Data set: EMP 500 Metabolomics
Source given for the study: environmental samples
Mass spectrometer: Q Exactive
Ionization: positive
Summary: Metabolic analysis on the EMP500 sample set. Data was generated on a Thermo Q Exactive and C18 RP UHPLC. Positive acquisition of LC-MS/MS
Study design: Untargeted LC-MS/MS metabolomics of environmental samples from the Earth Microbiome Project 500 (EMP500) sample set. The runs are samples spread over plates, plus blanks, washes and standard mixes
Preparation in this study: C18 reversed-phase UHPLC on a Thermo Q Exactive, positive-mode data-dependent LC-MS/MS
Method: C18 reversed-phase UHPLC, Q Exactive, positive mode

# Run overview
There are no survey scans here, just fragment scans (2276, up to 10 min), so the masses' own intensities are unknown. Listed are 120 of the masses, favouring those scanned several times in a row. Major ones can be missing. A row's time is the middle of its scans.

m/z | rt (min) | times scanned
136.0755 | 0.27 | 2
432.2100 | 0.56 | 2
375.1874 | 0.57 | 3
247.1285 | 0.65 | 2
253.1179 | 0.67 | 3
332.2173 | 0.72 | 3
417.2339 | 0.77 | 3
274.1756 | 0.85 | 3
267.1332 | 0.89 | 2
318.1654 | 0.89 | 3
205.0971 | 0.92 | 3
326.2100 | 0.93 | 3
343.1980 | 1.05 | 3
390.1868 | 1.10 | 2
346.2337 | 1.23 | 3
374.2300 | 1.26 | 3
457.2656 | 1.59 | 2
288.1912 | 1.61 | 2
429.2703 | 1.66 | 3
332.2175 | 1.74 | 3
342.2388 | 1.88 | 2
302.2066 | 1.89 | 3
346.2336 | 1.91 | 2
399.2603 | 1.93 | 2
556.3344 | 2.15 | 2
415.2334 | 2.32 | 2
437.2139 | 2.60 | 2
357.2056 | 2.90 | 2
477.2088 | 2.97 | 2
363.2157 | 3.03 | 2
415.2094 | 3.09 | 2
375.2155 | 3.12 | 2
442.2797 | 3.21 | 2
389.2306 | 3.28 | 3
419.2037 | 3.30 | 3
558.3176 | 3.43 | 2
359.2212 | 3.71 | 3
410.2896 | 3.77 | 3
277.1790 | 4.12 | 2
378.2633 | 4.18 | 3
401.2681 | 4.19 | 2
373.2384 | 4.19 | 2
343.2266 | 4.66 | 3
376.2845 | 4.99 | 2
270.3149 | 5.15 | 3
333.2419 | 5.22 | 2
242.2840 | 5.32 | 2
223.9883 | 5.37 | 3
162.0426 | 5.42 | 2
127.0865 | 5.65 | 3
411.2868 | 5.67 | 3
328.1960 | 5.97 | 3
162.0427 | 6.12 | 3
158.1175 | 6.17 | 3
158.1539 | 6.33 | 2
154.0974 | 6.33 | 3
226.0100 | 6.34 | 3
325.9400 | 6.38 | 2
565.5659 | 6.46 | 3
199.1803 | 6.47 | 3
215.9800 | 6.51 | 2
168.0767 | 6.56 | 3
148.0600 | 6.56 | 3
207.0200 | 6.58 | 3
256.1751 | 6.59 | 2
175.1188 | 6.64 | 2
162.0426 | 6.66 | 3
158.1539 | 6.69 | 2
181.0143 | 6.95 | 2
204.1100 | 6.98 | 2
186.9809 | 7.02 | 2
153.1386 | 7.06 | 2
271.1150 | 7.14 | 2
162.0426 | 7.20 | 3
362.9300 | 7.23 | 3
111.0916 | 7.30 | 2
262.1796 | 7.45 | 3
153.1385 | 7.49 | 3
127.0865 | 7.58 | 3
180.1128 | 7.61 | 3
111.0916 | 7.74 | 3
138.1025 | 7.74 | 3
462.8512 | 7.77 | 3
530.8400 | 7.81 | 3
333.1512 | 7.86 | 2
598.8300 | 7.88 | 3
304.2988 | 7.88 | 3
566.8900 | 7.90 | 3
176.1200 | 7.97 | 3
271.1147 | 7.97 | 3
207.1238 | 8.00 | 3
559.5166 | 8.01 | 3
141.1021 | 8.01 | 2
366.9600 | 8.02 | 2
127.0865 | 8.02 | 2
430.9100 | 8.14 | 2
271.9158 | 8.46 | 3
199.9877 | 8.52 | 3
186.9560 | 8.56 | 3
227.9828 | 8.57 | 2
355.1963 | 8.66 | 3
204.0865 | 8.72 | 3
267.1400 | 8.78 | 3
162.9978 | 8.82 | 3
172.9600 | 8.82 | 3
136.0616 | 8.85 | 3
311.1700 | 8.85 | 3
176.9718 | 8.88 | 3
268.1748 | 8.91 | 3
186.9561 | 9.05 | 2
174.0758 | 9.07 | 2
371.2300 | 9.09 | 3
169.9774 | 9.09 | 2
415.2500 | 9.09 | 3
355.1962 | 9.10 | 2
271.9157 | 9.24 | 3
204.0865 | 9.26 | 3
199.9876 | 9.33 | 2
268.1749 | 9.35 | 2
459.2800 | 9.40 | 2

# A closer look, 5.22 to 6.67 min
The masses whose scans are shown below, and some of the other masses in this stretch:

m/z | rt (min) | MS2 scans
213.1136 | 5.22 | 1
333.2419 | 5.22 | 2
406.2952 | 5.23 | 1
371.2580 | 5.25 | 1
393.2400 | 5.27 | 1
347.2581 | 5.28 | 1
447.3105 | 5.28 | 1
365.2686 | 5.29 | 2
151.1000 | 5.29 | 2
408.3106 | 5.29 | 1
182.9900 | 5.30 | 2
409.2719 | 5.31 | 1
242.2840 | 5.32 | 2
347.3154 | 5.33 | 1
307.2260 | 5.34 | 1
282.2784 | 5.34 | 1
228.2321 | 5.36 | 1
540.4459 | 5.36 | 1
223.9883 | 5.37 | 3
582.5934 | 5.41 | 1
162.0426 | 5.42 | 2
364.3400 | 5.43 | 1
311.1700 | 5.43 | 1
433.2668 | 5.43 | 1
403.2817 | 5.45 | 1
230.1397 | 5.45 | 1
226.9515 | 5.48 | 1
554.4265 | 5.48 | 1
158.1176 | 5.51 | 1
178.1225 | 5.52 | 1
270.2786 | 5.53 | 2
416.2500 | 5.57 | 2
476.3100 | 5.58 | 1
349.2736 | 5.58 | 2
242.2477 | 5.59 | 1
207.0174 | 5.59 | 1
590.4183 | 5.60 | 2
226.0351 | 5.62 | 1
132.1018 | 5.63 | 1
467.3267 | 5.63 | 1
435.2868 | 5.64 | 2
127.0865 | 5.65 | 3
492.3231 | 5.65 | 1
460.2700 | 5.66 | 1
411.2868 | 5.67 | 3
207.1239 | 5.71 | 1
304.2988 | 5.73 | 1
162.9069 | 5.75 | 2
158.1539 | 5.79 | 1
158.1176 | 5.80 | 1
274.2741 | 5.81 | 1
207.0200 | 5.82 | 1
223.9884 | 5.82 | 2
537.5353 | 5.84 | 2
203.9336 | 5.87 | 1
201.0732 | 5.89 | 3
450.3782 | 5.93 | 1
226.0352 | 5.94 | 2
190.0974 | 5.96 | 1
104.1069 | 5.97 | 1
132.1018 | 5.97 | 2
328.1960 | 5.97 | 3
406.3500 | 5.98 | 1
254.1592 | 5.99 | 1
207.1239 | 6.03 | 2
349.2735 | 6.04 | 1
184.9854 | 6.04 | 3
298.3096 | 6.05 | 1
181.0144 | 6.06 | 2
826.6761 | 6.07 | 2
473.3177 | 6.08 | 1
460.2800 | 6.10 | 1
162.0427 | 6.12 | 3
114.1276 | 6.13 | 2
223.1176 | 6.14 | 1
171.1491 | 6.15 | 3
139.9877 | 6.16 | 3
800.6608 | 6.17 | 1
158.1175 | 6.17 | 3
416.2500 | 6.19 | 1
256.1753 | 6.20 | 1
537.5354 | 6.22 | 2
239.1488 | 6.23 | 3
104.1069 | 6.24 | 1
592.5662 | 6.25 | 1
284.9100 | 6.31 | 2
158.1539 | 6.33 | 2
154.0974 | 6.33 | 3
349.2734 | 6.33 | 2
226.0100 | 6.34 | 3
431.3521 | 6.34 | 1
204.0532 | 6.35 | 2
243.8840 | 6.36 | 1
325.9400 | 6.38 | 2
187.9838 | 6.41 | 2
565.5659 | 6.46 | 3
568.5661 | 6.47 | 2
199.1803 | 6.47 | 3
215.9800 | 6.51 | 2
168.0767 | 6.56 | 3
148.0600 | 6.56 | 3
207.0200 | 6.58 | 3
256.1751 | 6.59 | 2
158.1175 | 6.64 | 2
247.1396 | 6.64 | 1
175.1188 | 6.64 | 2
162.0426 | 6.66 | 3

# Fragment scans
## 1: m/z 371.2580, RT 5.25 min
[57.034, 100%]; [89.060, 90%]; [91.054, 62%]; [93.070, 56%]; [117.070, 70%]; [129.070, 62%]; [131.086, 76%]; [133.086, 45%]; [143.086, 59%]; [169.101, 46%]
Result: Ion formula C24H35O3+; adduct and structure open. Estimated probability 0.99.
Fragment ions:
57.034 = C3H5O+
91.054 = C7H7+
93.070 = C7H9+
117.070 = C9H9+
129.070 = C10H9+
131.086 = C10H11+
143.086 = C11H11+
169.101 = C13H13+

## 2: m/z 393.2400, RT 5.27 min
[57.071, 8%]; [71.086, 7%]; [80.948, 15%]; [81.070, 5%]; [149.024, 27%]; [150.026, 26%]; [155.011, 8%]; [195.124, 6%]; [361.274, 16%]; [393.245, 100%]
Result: By mass alone: 81.070 C6H9+, 71.086 C5H11+, 57.071 C4H9+. No formula scored well. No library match.

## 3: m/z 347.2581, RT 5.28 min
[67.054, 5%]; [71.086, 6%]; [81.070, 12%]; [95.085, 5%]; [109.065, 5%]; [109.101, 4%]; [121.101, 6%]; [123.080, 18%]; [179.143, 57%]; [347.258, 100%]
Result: Ion formula C22H35O3+; adduct and structure open. Estimated probability 0.99.
Fragment ions:
67.054 = C5H7+
71.086 = C5H11+
81.070 = C6H9+
95.085 = C7H11+
109.065 = C7H9O+
109.101 = C8H13+
121.101 = C9H13+
123.080 = C8H11O+
179.143 = C12H19O+ (loss of C10H16O2)
347.258 = C22H35O3+ (precursor)

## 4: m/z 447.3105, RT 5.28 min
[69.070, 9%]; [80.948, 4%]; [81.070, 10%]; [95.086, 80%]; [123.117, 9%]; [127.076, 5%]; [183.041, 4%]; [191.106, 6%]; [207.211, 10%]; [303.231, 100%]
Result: Best ion formula, uncertain: C27H43O5+. Estimated probability 0.85.
Fragment ions:
69.070 = C5H9+
81.070 = C6H9+
95.086 = C7H11+
123.117 = C9H15+
127.076 = C7H11O2+
191.106 = C12H15O2+
207.211 = C15H27+
303.231 = C20H31O2+ (loss of C7H12O3)
Candidates for C27H42O5 [M+H]+, with the chance of each:
CC(C)=CCCC(C)C1CCC(C)c2c1cc(C)c(OC1OC(C)C(O)C(O)C1C)c2O, p=0.08
CC(C)CCCC(C)C1CCC2C(=CC(=O)OC3(C)CCC(O)CC3=O)C(=O)CCC21C, p=0.04
something else, p=0.88

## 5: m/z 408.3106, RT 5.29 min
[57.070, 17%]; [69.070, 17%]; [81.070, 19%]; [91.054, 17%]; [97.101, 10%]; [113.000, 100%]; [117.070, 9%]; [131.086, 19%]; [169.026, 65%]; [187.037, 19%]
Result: Best ion formula, uncertain: C24H42NO4+. Much of the strong signal is not assigned to this ion.

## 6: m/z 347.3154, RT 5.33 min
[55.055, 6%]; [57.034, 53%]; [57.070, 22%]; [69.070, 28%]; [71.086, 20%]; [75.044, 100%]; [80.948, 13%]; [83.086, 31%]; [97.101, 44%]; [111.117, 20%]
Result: Ion C20H43O4+, likely [M+H]+ of C20H42O4; structure open. Estimated probability 0.99.
Fragment ions:
55.055 = C4H7+
57.034 = C3H5O+
57.070 = C4H9+
69.070 = C5H9+
71.086 = C5H11+
75.044 = C3H7O2+
83.086 = C6H11+
97.101 = C7H13+
111.117 = C8H15+
Candidates for C20H42O4 [M+H]+, with the chance of each:
3-(2-hydroxyheptadecoxy)propane-1,2-diol, CCCCCCCCCCCCCCCC(O)COCC(O)CO, p=0.05
1-O-(2R-methoxy-hexadecyl)-glycerol, CCCCCCCCCCCCCCC(COCC(O)CO)OC, p=0.05
something else, p=0.90

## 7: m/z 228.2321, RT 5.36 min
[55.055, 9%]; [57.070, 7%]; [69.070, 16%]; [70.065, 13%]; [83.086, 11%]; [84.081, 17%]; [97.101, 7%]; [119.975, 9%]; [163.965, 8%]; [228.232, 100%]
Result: Ion formula C14H30NO+; adduct and structure open. Estimated probability 1.00.
Fragment ions:
55.055 = C4H7+ (loss of C10H23NO)
57.070 = C4H9+ (loss of C10H21NO)
69.070 = C5H9+ (loss of C9H21NO)
70.065 = C4H8N+ (loss of C10H22O)
83.086 = C6H11+ (loss of C8H19NO)
84.081 = C5H10N+ (loss of C9H20O)
97.101 = C7H13+ (loss of C7H17NO)
228.232 = C14H30NO+ (precursor)

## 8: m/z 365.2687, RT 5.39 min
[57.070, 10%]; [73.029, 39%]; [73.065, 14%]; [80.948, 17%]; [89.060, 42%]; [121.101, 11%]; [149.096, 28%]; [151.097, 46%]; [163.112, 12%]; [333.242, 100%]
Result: Ion C22H37O4+, likely [M+H]+ of C22H36O4; structure open. Estimated probability 0.75.
Fragment ions:
57.070 = C4H9+
73.029 = C3H5O2+
73.065 = C4H9O+
121.101 = C9H13+
149.096 = C10H13O+
151.097 = C6H15O4+
163.112 = C11H15O+
333.242 = C21H33O3+ (loss of CH4O)

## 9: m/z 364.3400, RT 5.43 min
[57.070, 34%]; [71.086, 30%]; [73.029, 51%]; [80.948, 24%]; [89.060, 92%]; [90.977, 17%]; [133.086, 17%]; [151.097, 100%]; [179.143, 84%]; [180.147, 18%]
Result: [M+NH4]+ of C20H42O4; a weak lead is 2-[2-(2-tetradecoxyethoxy)ethoxy]ethanol, CCCCCCCCCCCCCCOCCOCCOCCO or something close to it. Estimated probability 0.67. Class: Organooxygen compounds.
Fragment ions:
57.070 = C4H9+
71.086 = C5H11+
73.029 = C3H5O2+
151.097 = C6H15O4+
179.143 = C12H19O+

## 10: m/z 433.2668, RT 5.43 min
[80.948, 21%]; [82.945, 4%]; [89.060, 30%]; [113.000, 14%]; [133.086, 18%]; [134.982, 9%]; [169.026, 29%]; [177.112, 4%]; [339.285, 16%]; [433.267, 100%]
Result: Ion C20H43NaO6P+, likely [M+Na]+ of C20H43O6P; structure open. Estimated probability 0.93.
Fragment ions:
89.060 = C4H9O2+
133.086 = C6H13O3+
134.982 = CH5NaO4P+
433.267 = C20H43NaO6P+ (precursor)
Candidates for C20H43O6P [M+Na]+, with the chance of each:
mlpa(O-16:0), CCCCCCCCCCCCCCCCOCC(O)COP(=O)(O)OC, p=0.48
2,3-dioctoxypropyl methyl hydrogen phosphate, CCCCCCCCOCC(COP(=O)(O)OC)OCCCCCCCC, p=0.05
something else, p=0.47

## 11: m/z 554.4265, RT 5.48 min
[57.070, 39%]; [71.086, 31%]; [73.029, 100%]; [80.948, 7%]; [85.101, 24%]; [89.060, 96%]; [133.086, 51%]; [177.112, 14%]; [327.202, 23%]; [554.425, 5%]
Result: Ion C28H60NO9+, likely [M+NH4]+ of C28H56O9; structure open. Estimated probability 0.99.
Fragment ions:
57.070 = C4H9+
71.086 = C5H11+
73.029 = C3H5O2+
85.101 = C6H13+
89.060 = C4H9O2+
133.086 = C6H13O3+
177.112 = C8H17O4+
327.202 = C14H31O8+
554.425 = C28H60NO9+ (precursor)
Candidates for C28H56O9 [M+NH4]+, with the chance of each:
CCCCCCCCCCCCCC(=O)OCCOCCOCCOCCOCCOCCOCCO, p=0.25
something else, p=0.75

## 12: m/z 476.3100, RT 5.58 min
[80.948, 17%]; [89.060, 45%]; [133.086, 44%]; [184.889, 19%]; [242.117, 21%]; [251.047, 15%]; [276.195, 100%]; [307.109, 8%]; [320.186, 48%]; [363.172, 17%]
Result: By mass alone: 133.086 C6H13O3+, 89.060 C4H9O2+. Commonly read as 133.086 (polyethylene glycol unit), 89.060 (polyethylene glycol unit), though other structures fit. No formula scored well. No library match.

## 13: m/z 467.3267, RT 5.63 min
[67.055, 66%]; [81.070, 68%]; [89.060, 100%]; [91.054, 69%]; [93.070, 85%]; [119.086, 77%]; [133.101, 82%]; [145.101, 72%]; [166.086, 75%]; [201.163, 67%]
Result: By mass alone: 145.101 C11H13+, 133.101 C10H13+, 119.086 C9H11+, 93.070 C7H9+, 91.054 C7H7+, 89.060 C4H9O2+, 81.070 C6H9+, 67.055 C5H7+. Commonly read as 91.054 (benzyl or tropylium), 89.060 (polyethylene glycol unit), though other structures fit. No formula scored well. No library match.

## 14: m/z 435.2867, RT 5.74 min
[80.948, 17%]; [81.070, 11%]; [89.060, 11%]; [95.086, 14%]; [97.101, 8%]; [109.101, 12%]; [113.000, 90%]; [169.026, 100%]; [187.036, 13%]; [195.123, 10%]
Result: Ion C22H44O6P+, likely [M+H]+ of C22H43O6P; structure open. Estimated probability 0.96.
Fragment ions:
81.070 = C6H9+
95.086 = C7H11+
97.101 = C7H13+
109.101 = C8H13+
113.000 = CH6O4P+
169.026 = C4H10O5P+
187.036 = C4H12O6P+
Candidates for C22H43O6P [M+H]+, with the chance of each:
CCCCCCCCC=CCCCCCCC=COCC(O)COP(=O)(O)OC (in silico), p=0.15
something else, p=0.85

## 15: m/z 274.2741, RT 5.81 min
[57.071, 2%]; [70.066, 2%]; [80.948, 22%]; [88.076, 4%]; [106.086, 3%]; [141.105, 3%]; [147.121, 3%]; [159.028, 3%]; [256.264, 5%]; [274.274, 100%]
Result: Ion formula C16H36NO2+; adduct and structure open.

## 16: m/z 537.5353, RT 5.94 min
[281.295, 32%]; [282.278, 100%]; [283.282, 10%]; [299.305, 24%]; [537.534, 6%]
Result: [M+H]+ of C34H68N2O2; a weak lead is N-[2-(hexadecanoylamino)ethyl]hexadecanamide, CCCCCCCCCCCCCCCC(=O)NCCNC(=O)CCCCCCCCCCCCCCC or something close to it. Estimated probability 0.68. Class: Fatty Acyls.
Fragment ions:
281.295 = C18H37N2+
282.278 = C18H36NO+
299.305 = C18H39N2O+
537.534 = C34H69N2O2+ (precursor)

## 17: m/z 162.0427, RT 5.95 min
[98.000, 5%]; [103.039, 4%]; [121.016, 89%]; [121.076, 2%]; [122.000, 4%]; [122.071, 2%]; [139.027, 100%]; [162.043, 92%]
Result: Probably not a sample metabolite as such: calcium adduct ion, CaC2H10N4O2+. Estimated probability 0.67.

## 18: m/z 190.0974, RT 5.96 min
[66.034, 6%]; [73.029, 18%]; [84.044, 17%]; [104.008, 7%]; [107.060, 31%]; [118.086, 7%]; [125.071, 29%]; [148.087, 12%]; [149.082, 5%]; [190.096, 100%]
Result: Ion C10H12N3O+, likely [M+H]+ of C10H11N3O; structure open. Estimated probability 0.71.
Fragment ions:
66.034 = C4H4N+ (loss of C6H8N2O)
84.044 = C4H6NO+ (loss of C6H6N2)
107.060 = C6H7N2+ (loss of C4H5NO)
125.071 = C6H9N2O+ (loss of C4H3N)
148.087 = C8H10N3+ (loss of C2H2O)
190.096 = C10H12N3O+ (precursor)
Candidates for C10H11N3O [M+H]+, with the chance of each:
Cc1cc(C)n2c(=O)cc(C)nc2n1 (in silico), p=0.12
something else, p=0.88

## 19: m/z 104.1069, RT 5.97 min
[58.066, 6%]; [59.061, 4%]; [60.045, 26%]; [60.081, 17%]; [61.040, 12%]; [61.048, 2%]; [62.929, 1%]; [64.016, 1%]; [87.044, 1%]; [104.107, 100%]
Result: [M]+ of C5H14NO, probably Choline, C[N+](C)(C)CCO. Estimated probability 0.81. Class: Organonitrogen compounds.
Fragment ions:
58.066 = C3H8N+ dimethyliminium
60.045 = C2H6NO+ (loss of C3H8)
60.081 = C3H10N+ protonated trimethylamine
104.107 = C5H14NO+ (precursor)
Candidates for C5H14NO [M]+, with the chance of each:
Choline, C[N+](C)(C)CCO, p=0.81
something else, p=0.19

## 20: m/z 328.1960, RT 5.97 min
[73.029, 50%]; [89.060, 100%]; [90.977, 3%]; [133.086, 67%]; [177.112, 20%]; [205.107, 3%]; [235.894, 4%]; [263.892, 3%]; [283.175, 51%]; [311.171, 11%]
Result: [M+NH4]+ of C13H26O8, probably O=COCCOCCOCCOCCOCCOCCO. Estimated probability 0.75.
Fragment ions:
73.029 = C3H5O2+
89.060 = C4H9O2+ (*CCOCCO)
133.086 = C6H13O3+ (*CCOCCOCCO)
177.112 = C8H17O4+ (*CCOCCOCCOCCO)
283.175 = C12H27O7+ (loss of CH3NO)
311.171 = C13H27O8+ (loss of NH3)
Candidates for C13H26O8 [M+NH4]+, with the chance of each:
O=COCCOCCOCCOCCOCCOCCO, p=0.75
something else, p=0.25

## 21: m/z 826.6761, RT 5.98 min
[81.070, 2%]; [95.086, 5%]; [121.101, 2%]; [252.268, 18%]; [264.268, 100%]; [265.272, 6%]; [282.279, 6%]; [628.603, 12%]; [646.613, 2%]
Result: Probably HexCer 42:2;O3, C48H91NO9, as [M+H]+. Estimated probability 0.89.
Fragment ions:
95.086 = C7H11+
252.268 = C17H34N+
264.268 = C18H34N+
282.279 = C18H36NO+
628.603 = C42H78NO2+ (loss of C6H14O7)

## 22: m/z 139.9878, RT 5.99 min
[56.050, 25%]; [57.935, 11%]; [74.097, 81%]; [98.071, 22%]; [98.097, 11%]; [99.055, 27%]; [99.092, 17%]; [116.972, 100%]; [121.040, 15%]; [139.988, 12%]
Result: Probably not a sample metabolite as such: nickel adduct ion, NiC4H6N2+. Estimated probability 0.60.

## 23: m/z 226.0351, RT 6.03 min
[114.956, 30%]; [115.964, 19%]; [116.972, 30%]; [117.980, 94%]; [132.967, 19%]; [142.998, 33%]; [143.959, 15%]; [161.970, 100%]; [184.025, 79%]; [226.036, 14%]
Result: Reads as inorganic or metal-containing ion. A better scan would help confirm this. Estimated probability 0.78.

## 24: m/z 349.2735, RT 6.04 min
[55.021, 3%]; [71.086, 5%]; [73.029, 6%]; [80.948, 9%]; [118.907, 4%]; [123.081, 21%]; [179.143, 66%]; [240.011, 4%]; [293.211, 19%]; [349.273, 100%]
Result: Ion C22H37O3+, likely [M+H]+ of C22H36O3; structure open. Estimated probability 0.81.
Fragment ions:
71.086 = C5H11+
73.029 = C3H5O2+
123.081 = C8H11O+
179.143 = C12H19O+ (loss of C10H18O2)
293.211 = C18H29O3+ (loss of C4H8)
349.273 = C22H37O3+ (precursor)
Candidates for C22H36O3 [M+H]+, with the chance of each:
12,15-Epoxy-13,14-dimethyleicosa-10,12,14-trienoic acid, CCCCCc1oc(C=CCCCCCCCCC(=O)O)c(C)c1C, p=0.38
something else, p=0.62

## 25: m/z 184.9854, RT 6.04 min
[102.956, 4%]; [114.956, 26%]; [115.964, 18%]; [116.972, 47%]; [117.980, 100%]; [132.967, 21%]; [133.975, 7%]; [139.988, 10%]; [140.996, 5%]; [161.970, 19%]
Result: Reads as inorganic or metal-containing ion. Estimated probability 0.80.

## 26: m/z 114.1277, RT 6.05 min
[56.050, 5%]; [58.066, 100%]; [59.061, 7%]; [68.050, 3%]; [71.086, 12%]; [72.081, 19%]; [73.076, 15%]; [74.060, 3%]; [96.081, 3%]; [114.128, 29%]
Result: Ion C7H16N+, likely [M+H]+ of C7H15N; structure open. Estimated probability 0.73.
Fragment ions:
56.050 = C3H6N+ (loss of C4H10)
58.066 = C3H8N+ (loss of C4H8)
71.086 = C5H11+ (loss of C2H5N)
72.081 = C4H10N+ (loss of C3H6)
114.128 = C7H16N+ (precursor)
Candidates for C7H15N [M+H]+, with the chance of each:
N-ethenyl-3-methylbutan-1-amine, C=CNCCC(C)C, p=0.06
1-(3-methylbutyl)aziridine, CC(C)CCN1CC1, p=0.05
something else, p=0.89

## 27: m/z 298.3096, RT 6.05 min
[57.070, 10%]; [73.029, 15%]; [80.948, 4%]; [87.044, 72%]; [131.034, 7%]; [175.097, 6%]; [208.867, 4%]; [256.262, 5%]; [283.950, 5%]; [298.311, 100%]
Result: Ion formula C19H40NO+; adduct and structure open. A better scan would help confirm this.

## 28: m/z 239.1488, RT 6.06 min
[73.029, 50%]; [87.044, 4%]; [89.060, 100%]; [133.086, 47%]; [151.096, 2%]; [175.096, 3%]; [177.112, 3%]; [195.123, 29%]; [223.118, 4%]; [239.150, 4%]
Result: [M+H]+ of C10H22O6, probably pentaethylene glycol, OCCOCCOCCOCCOCCO. Estimated probability 0.88. Class: Organooxygen compounds.
Fragment ions:
73.029 = C3H5O2+
89.060 = C4H9O2+ (*CCOCCO)
133.086 = C6H13O3+ (*CCOCCOCCO)
195.123 = C8H19O5+ (loss of C2H4O)
223.118 = C9H19O6+ (loss of CH4)
239.150 = C10H23O6+ (precursor)
Candidates for C10H22O6 [M+H]+, with the chance of each:
pentaethylene glycol, OCCOCCOCCOCCOCCO, p=0.88
something else, p=0.12

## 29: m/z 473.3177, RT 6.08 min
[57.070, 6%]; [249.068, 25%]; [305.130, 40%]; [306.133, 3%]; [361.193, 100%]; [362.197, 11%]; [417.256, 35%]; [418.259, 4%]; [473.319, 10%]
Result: Ion C29H46O3P+, likely [M+H]+ of C29H45O3P; structure open. Estimated probability 0.94. Class: Benzene and substituted derivatives.
Fragment ions:
57.070 = C4H9+
249.068 = C13H14O3P+
305.130 = C17H22O3P+ (loss of C12H24)
361.193 = C21H30O3P+ (loss of C8H16)
417.256 = C25H38O3P+ (loss of C4H8)
473.319 = C29H46O3P+ (precursor)
Candidates for C29H45O3P [M+H]+, with the chance of each:
CC(C)(C)c1ccc(OP(C)(=O)Oc2ccc(C(C)(C)C)cc2C(C)(C)C)c(C(C)(C)C)c1, p=0.25
bis(2,4-ditert-butylphenyl) methyl phosphite, COP(Oc1ccc(C(C)(C)C)cc1C(C)(C)C)Oc1ccc(C(C)(C)C)cc1C(C)(C)C, p=0.14
Cc1cc(C(C)(C)C)c(OP(O)Oc2ccc(C(C)(C)C)cc2C(C)(C)C)c(C(C)(C)C)c1, p=0.11
something else, p=0.50

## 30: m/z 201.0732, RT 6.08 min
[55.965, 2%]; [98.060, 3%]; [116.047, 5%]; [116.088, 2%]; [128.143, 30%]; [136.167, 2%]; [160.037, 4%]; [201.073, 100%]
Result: Best ion formula, uncertain: C7H14NaO5+. Another ion of the same compound would help confirm this.

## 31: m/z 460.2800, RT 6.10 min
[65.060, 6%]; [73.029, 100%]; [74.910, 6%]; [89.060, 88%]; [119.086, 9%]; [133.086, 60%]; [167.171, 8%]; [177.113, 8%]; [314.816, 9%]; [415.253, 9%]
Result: By mass alone: 133.086 C6H13O3+, 119.086 C9H11+, 89.060 C4H9O2+, 73.029 C3H5O2+. Commonly read as 133.086 (polyethylene glycol unit), 89.060 (polyethylene glycol unit), though other structures fit. No formula scored well. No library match.

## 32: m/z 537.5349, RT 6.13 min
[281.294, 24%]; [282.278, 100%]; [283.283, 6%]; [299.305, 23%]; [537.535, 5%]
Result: [M+H]+ of C34H68N2O2; a weak lead is N-[2-(hexadecanoylamino)ethyl]hexadecanamide, CCCCCCCCCCCCCCCC(=O)NCCNC(=O)CCCCCCCCCCCCCCC or something close to it. Estimated probability 0.68. Class: Fatty Acyls.
Fragment ions:
281.294 = C18H37N2+
282.278 = C18H36NO+
299.305 = C18H39N2O+
537.535 = C34H69N2O2+ (precursor)

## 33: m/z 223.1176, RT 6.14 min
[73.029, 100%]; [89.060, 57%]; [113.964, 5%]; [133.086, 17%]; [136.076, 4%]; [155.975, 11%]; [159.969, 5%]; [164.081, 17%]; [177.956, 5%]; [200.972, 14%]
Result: [M+H]+ of C9H18O6, probably 2-[2-[2-(2-hydroxyethoxy)ethoxy]ethoxy]ethyl formate, O=COCCOCCOCCOCCO. Estimated probability 0.72. Class: Carboxylic acids and derivatives. A better scan would help confirm this.
Fragment ions:
73.029 = C3H5O2+ (loss of C6H14O4)
89.060 = C4H9O2+ (*CCOCCO)
133.086 = C6H13O3+ (*CCOCCOCCO)
Candidates for C9H18O6 [M+H]+, with the chance of each:
2-[2-[2-(2-hydroxyethoxy)ethoxy]ethoxy]ethyl formate, O=COCCOCCOCCOCCO, p=0.72
something else, p=0.28

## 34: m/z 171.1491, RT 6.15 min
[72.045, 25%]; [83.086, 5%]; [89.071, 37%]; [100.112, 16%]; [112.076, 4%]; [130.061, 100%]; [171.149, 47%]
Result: Ion C9H19N2O+, likely [M+H]+ of C9H18N2O; structure open.

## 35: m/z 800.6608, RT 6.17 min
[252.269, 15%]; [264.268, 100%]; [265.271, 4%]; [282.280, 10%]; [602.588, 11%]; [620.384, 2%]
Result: [M+H]+ of HexCer 40:1;O3, C46H89NO9. Estimated probability 0.95.
Fragment ions:
252.269 = C17H34N+
264.268 = C18H34N+
282.280 = C18H36NO+
602.588 = C40H76NO2+ (loss of C6H14O7)

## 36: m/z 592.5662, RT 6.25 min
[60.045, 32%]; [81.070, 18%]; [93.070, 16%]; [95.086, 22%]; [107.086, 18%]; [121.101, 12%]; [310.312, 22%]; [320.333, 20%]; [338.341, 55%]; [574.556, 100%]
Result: Ion C38H74NO3+, likely [M+H]+ of C38H73NO3; structure open. Estimated probability 0.82.
Fragment ions:
60.045 = C2H6NO+
81.070 = C6H9+
93.070 = C7H9+
95.086 = C7H11+
107.086 = C8H11+
121.101 = C9H13+
338.341 = C22H44NO+
574.556 = C38H72NO2+ (loss of H2O)

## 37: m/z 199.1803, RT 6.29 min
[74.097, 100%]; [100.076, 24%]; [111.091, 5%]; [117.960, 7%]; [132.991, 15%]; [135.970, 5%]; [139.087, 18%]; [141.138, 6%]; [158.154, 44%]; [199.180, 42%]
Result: Ion formula C11H23N2O+; adduct and structure open. Estimated probability 0.98.
Fragment ions:
74.097 = C4H12N+ (loss of C7H11NO)
100.076 = C5H10NO+ (loss of C6H13N)
111.091 = C6H11N2+ (loss of C5H12O)
141.138 = C8H17N2+ (loss of C3H6O)
158.154 = C9H20NO+ (loss of C2H3N)
199.180 = C11H23N2O+ (precursor)

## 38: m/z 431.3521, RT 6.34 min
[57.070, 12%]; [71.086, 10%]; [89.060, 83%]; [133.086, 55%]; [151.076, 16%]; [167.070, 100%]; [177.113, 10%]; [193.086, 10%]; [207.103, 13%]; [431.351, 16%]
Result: Best ion formula, uncertain: C28H47O3+. Estimated probability 0.73.
Fragment ions:
57.070 = C4H9+
71.086 = C5H11+
151.076 = C9H11O2+
167.070 = C9H11O3+
193.086 = C11H13O3+
431.351 = C28H47O3+ (precursor)
Candidates for C28H46O3 [M+H]+, with the chance of each:
CC(=CCC1=C(O)C(C)=C(C)C(=O)C1=O)CCCC(C)CCCC(C)CCCC(C)C, p=0.14
CC1=C(C)C2=C(CCC(C)(CCCC(C)CCCC(C)CCCC(C)C)O2)C(=O)C1=O, p=0.10
COC1=C(CC=C(C)CCCC(C)CCCC(C)CCCC(C)C)C(=O)C(C)=CC1=O, p=0.06
something else, p=0.70

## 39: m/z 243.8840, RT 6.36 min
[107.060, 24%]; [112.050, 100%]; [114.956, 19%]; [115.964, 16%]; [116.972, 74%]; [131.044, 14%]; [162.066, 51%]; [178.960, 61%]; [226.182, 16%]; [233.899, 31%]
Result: Reads as inorganic or metal-containing ion. Estimated probability 0.80.

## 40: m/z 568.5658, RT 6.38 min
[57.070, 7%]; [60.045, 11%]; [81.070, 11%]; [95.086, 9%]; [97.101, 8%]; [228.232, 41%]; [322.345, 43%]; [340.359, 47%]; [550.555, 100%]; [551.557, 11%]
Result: A weak lead: Cer 36:0;O2, C36H73NO3, [M+H]+. Estimated probability 0.66.
Fragment ions:
57.070 = C4H9+
60.045 = C2H6NO+
81.070 = C6H9+
95.086 = C7H11+
97.101 = C7H13+
228.232 = C14H30NO+
322.345 = C22H44N+
550.555 = C36H72NO2+ (loss of H2O)

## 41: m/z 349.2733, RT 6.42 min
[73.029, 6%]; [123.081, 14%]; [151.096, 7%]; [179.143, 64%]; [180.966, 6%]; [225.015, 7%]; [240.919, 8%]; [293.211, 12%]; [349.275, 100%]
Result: Ion C22H37O3+, likely [M+H]+ of C22H36O3; structure open. Estimated probability 0.80.
Fragment ions:
73.029 = C3H5O2+
123.081 = C8H11O+
179.143 = C12H19O+ (loss of C10H18O2)
293.211 = C18H29O3+ (loss of C4H8)
349.275 = C22H37O3+ (precursor)
Candidates for C22H36O3 [M+H]+, with the chance of each:
12,15-Epoxy-13,14-dimethyleicosa-10,12,14-trienoic acid, CCCCCc1oc(C=CCCCCCCCCC(=O)O)c(C)c1C, p=0.14
something else, p=0.86

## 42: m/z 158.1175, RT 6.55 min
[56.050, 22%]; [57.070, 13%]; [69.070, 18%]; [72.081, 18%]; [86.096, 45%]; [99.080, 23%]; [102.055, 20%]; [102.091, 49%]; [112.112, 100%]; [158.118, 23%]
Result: Ion C8H16NO2+, likely [M+H]+ of C8H15NO2; structure open. Estimated probability 0.83.
Fragment ions:
56.050 = C3H6N+ (loss of C5H10O2)
57.070 = C4H9+ (loss of C4H7NO2)
69.070 = C5H9+ (loss of C3H7NO2)
72.081 = C4H10N+ (loss of C4H6O2)
86.096 = C5H12N+ (loss of C3H4O2)
99.080 = C6H11O+ (loss of C2H5NO)
102.055 = C4H8NO2+ (loss of C4H8)
102.091 = C5H12NO+ (loss of C3H4O)
112.112 = C7H14N+ (loss of CH2O2)
158.118 = C8H16NO2+ (precursor)
Candidates for C8H15NO2 [M+H]+, with the chance of each:
2-(ethenylamino)-4-methylpentanoic acid, C=CNC(CC(C)C)C(=O)O, p=0.12
2-methyl-4-(2-methylpropyl)-1,3-oxazolidin-5-one, CC(C)CC1NC(C)OC1=O, p=0.04
something else, p=0.84

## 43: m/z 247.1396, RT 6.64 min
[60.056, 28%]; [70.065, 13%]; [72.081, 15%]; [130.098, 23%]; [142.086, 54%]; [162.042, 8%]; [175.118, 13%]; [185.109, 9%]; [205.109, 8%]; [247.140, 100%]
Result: [M+H]+ of C9H18N4O4, probably Octopine, CC(NC(CCCNC(=N)N)C(=O)O)C(=O)O. Estimated probability 0.71.
Fragment ions:
70.065 = C4H8N+ (loss of C5H11N3O4)
72.081 = C4H10N+ (loss of C5H9N3O4)
130.098 = C5H12N3O+ (loss of C4H7NO3)
142.086 = C7H12NO2+ (loss of C2H7N3O2)
175.118 = C6H15N4O2+ (*NC(CCCNC(=N)N)C(=O)O)
247.140 = C9H19N4O4+ (precursor)
Candidates for C9H18N4O4 [M+H]+, with the chance of each:
Octopine, CC(NC(CCCNC(=N)N)C(=O)O)C(=O)O, p=0.71
something else, p=0.29

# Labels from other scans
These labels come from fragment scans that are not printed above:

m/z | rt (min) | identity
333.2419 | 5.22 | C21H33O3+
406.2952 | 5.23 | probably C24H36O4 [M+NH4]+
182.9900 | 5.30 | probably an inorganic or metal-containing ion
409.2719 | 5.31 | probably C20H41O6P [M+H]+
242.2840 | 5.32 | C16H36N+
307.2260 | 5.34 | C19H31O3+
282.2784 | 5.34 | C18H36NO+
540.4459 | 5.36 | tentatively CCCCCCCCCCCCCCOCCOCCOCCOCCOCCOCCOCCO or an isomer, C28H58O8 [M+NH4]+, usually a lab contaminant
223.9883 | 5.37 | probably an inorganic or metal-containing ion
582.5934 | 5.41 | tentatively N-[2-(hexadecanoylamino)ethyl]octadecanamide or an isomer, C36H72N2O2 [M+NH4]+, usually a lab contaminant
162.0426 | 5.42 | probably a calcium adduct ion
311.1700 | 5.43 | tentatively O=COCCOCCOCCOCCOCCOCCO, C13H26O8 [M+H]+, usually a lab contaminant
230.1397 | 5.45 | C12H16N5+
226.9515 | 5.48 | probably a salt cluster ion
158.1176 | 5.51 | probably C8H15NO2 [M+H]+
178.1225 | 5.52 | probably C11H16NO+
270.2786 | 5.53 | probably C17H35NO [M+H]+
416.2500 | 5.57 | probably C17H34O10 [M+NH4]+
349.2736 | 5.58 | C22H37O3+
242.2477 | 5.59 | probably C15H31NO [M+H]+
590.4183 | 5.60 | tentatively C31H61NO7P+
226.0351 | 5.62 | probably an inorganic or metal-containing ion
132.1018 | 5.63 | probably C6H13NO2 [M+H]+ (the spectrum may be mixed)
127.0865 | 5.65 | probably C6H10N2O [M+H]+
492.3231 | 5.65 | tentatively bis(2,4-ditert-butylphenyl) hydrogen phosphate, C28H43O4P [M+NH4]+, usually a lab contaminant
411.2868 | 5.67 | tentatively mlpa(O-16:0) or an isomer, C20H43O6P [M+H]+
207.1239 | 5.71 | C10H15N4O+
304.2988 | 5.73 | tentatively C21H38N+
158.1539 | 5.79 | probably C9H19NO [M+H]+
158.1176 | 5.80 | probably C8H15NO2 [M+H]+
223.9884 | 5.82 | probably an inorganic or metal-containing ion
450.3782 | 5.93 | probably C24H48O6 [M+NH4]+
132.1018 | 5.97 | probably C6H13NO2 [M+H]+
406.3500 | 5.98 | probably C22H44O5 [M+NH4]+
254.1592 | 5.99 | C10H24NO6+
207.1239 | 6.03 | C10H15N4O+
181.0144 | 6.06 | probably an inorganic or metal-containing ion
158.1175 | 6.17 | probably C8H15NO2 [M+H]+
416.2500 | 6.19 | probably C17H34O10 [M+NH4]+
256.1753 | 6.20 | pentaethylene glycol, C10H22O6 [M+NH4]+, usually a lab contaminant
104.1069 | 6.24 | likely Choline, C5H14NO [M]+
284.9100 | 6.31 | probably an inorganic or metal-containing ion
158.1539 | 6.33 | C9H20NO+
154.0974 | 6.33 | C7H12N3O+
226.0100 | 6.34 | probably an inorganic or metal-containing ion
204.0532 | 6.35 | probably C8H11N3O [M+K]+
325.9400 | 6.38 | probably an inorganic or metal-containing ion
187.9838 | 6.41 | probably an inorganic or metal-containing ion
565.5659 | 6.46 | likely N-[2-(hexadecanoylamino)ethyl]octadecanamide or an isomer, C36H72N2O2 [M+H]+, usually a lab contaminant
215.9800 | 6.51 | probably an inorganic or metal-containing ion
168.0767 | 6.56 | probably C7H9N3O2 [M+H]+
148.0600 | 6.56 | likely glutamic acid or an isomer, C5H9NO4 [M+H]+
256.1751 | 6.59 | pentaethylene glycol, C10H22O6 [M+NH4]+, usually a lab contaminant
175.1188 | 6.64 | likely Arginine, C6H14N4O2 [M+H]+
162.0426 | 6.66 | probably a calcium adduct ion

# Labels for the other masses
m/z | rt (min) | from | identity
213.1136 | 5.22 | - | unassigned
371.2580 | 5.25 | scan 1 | C24H35O3+
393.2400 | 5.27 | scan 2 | unassigned
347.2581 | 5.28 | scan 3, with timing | probably [M+H-H2O]+ of the molecule that gives 365.2686 (C22H36O4)
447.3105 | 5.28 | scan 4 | tentatively C27H43O5+
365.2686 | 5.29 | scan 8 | probably C22H36O4 [M+H]+
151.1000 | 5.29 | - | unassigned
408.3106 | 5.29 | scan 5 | tentatively C24H42NO4+ (the spectrum may be mixed)
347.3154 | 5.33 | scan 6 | probably C20H42O4 [M+H]+
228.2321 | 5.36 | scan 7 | C14H30NO+
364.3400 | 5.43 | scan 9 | tentatively 2-[2-(2-tetradecoxyethoxy)ethoxy]ethanol or an isomer, C20H42O4 [M+NH4]+, usually a lab contaminant
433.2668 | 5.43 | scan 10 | probably C20H43O6P [M+Na]+
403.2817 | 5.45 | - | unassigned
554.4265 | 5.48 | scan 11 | probably C28H56O9 [M+NH4]+, in a PEG-type series, so probably a contaminant
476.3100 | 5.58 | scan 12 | unassigned
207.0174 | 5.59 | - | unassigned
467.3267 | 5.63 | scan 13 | unassigned
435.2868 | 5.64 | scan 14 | probably C22H43O6P [M+H]+
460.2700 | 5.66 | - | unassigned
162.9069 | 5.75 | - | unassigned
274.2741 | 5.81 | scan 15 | probably C16H36NO2+
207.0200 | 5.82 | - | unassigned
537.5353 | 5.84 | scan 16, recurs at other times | tentatively N-[2-(hexadecanoylamino)ethyl]hexadecanamide or an isomer, C34H68N2O2 [M+H]+, usually a lab contaminant (perhaps background, or a peak's tail)
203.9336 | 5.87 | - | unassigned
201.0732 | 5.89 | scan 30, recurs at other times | tentatively C7H14NaO5+ (perhaps background, or a peak's tail)
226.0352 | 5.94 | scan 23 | probably an inorganic or metal-containing ion
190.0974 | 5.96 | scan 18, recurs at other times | probably C10H11N3O [M+H]+ (perhaps background, or a peak's tail)
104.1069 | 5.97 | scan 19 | likely Choline, C5H14NO [M]+
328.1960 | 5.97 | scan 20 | likely O=COCCOCCOCCOCCOCCOCCO, C13H26O8 [M+NH4]+, usually a lab contaminant
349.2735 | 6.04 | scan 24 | probably C22H36O3 [M+H]+
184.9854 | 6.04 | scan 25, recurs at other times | probably an inorganic or metal-containing ion (perhaps background, or a peak's tail)
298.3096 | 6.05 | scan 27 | probably C19H40NO+
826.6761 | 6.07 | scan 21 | likely HexCer 42:2;O3, C48H91NO9 [M+H]+
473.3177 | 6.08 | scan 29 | probably C29H45O3P [M+H]+
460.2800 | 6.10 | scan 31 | unassigned
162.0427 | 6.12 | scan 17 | probably a calcium adduct ion
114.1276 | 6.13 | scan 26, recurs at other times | probably C7H15N [M+H]+ (perhaps background, or a peak's tail)
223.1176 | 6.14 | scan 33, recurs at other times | likely 2-[2-[2-(2-hydroxyethoxy)ethoxy]ethoxy]ethyl formate, C9H18O6 [M+H]+, usually a lab contaminant (perhaps background, or a peak's tail)
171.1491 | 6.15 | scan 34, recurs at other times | probably C9H18N2O [M+H]+ (perhaps background, or a peak's tail)
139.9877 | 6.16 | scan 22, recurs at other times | probably a nickel adduct ion (perhaps background, or a peak's tail)
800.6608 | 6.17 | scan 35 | HexCer 40:1;O3, C46H89NO9 [M+H]+
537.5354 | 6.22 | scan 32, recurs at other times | tentatively N-[2-(hexadecanoylamino)ethyl]hexadecanamide or an isomer, C34H68N2O2 [M+H]+, usually a lab contaminant (perhaps background, or a peak's tail)
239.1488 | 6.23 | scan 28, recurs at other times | likely pentaethylene glycol, C10H22O6 [M+H]+, usually a lab contaminant (perhaps background, or a peak's tail)
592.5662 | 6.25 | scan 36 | probably C38H73NO3 [M+H]+
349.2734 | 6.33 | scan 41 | probably C22H36O3 [M+H]+
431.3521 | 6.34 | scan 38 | tentatively C28H47O3+
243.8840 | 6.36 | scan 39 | probably an inorganic or metal-containing ion
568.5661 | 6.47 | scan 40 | tentatively Cer 36:0;O2, C36H73NO3 [M+H]+
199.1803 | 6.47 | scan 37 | C11H23N2O+
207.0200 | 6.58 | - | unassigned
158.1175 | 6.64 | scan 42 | probably C8H15NO2 [M+H]+
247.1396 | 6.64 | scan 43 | likely Octopine, C9H18N4O4 [M+H]+

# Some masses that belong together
- At 5.29 min, 2 masses probably come from one molecule, C22H36O4: 365.2686 [M+H]+ and 347.2581 [M+H-H2O]+.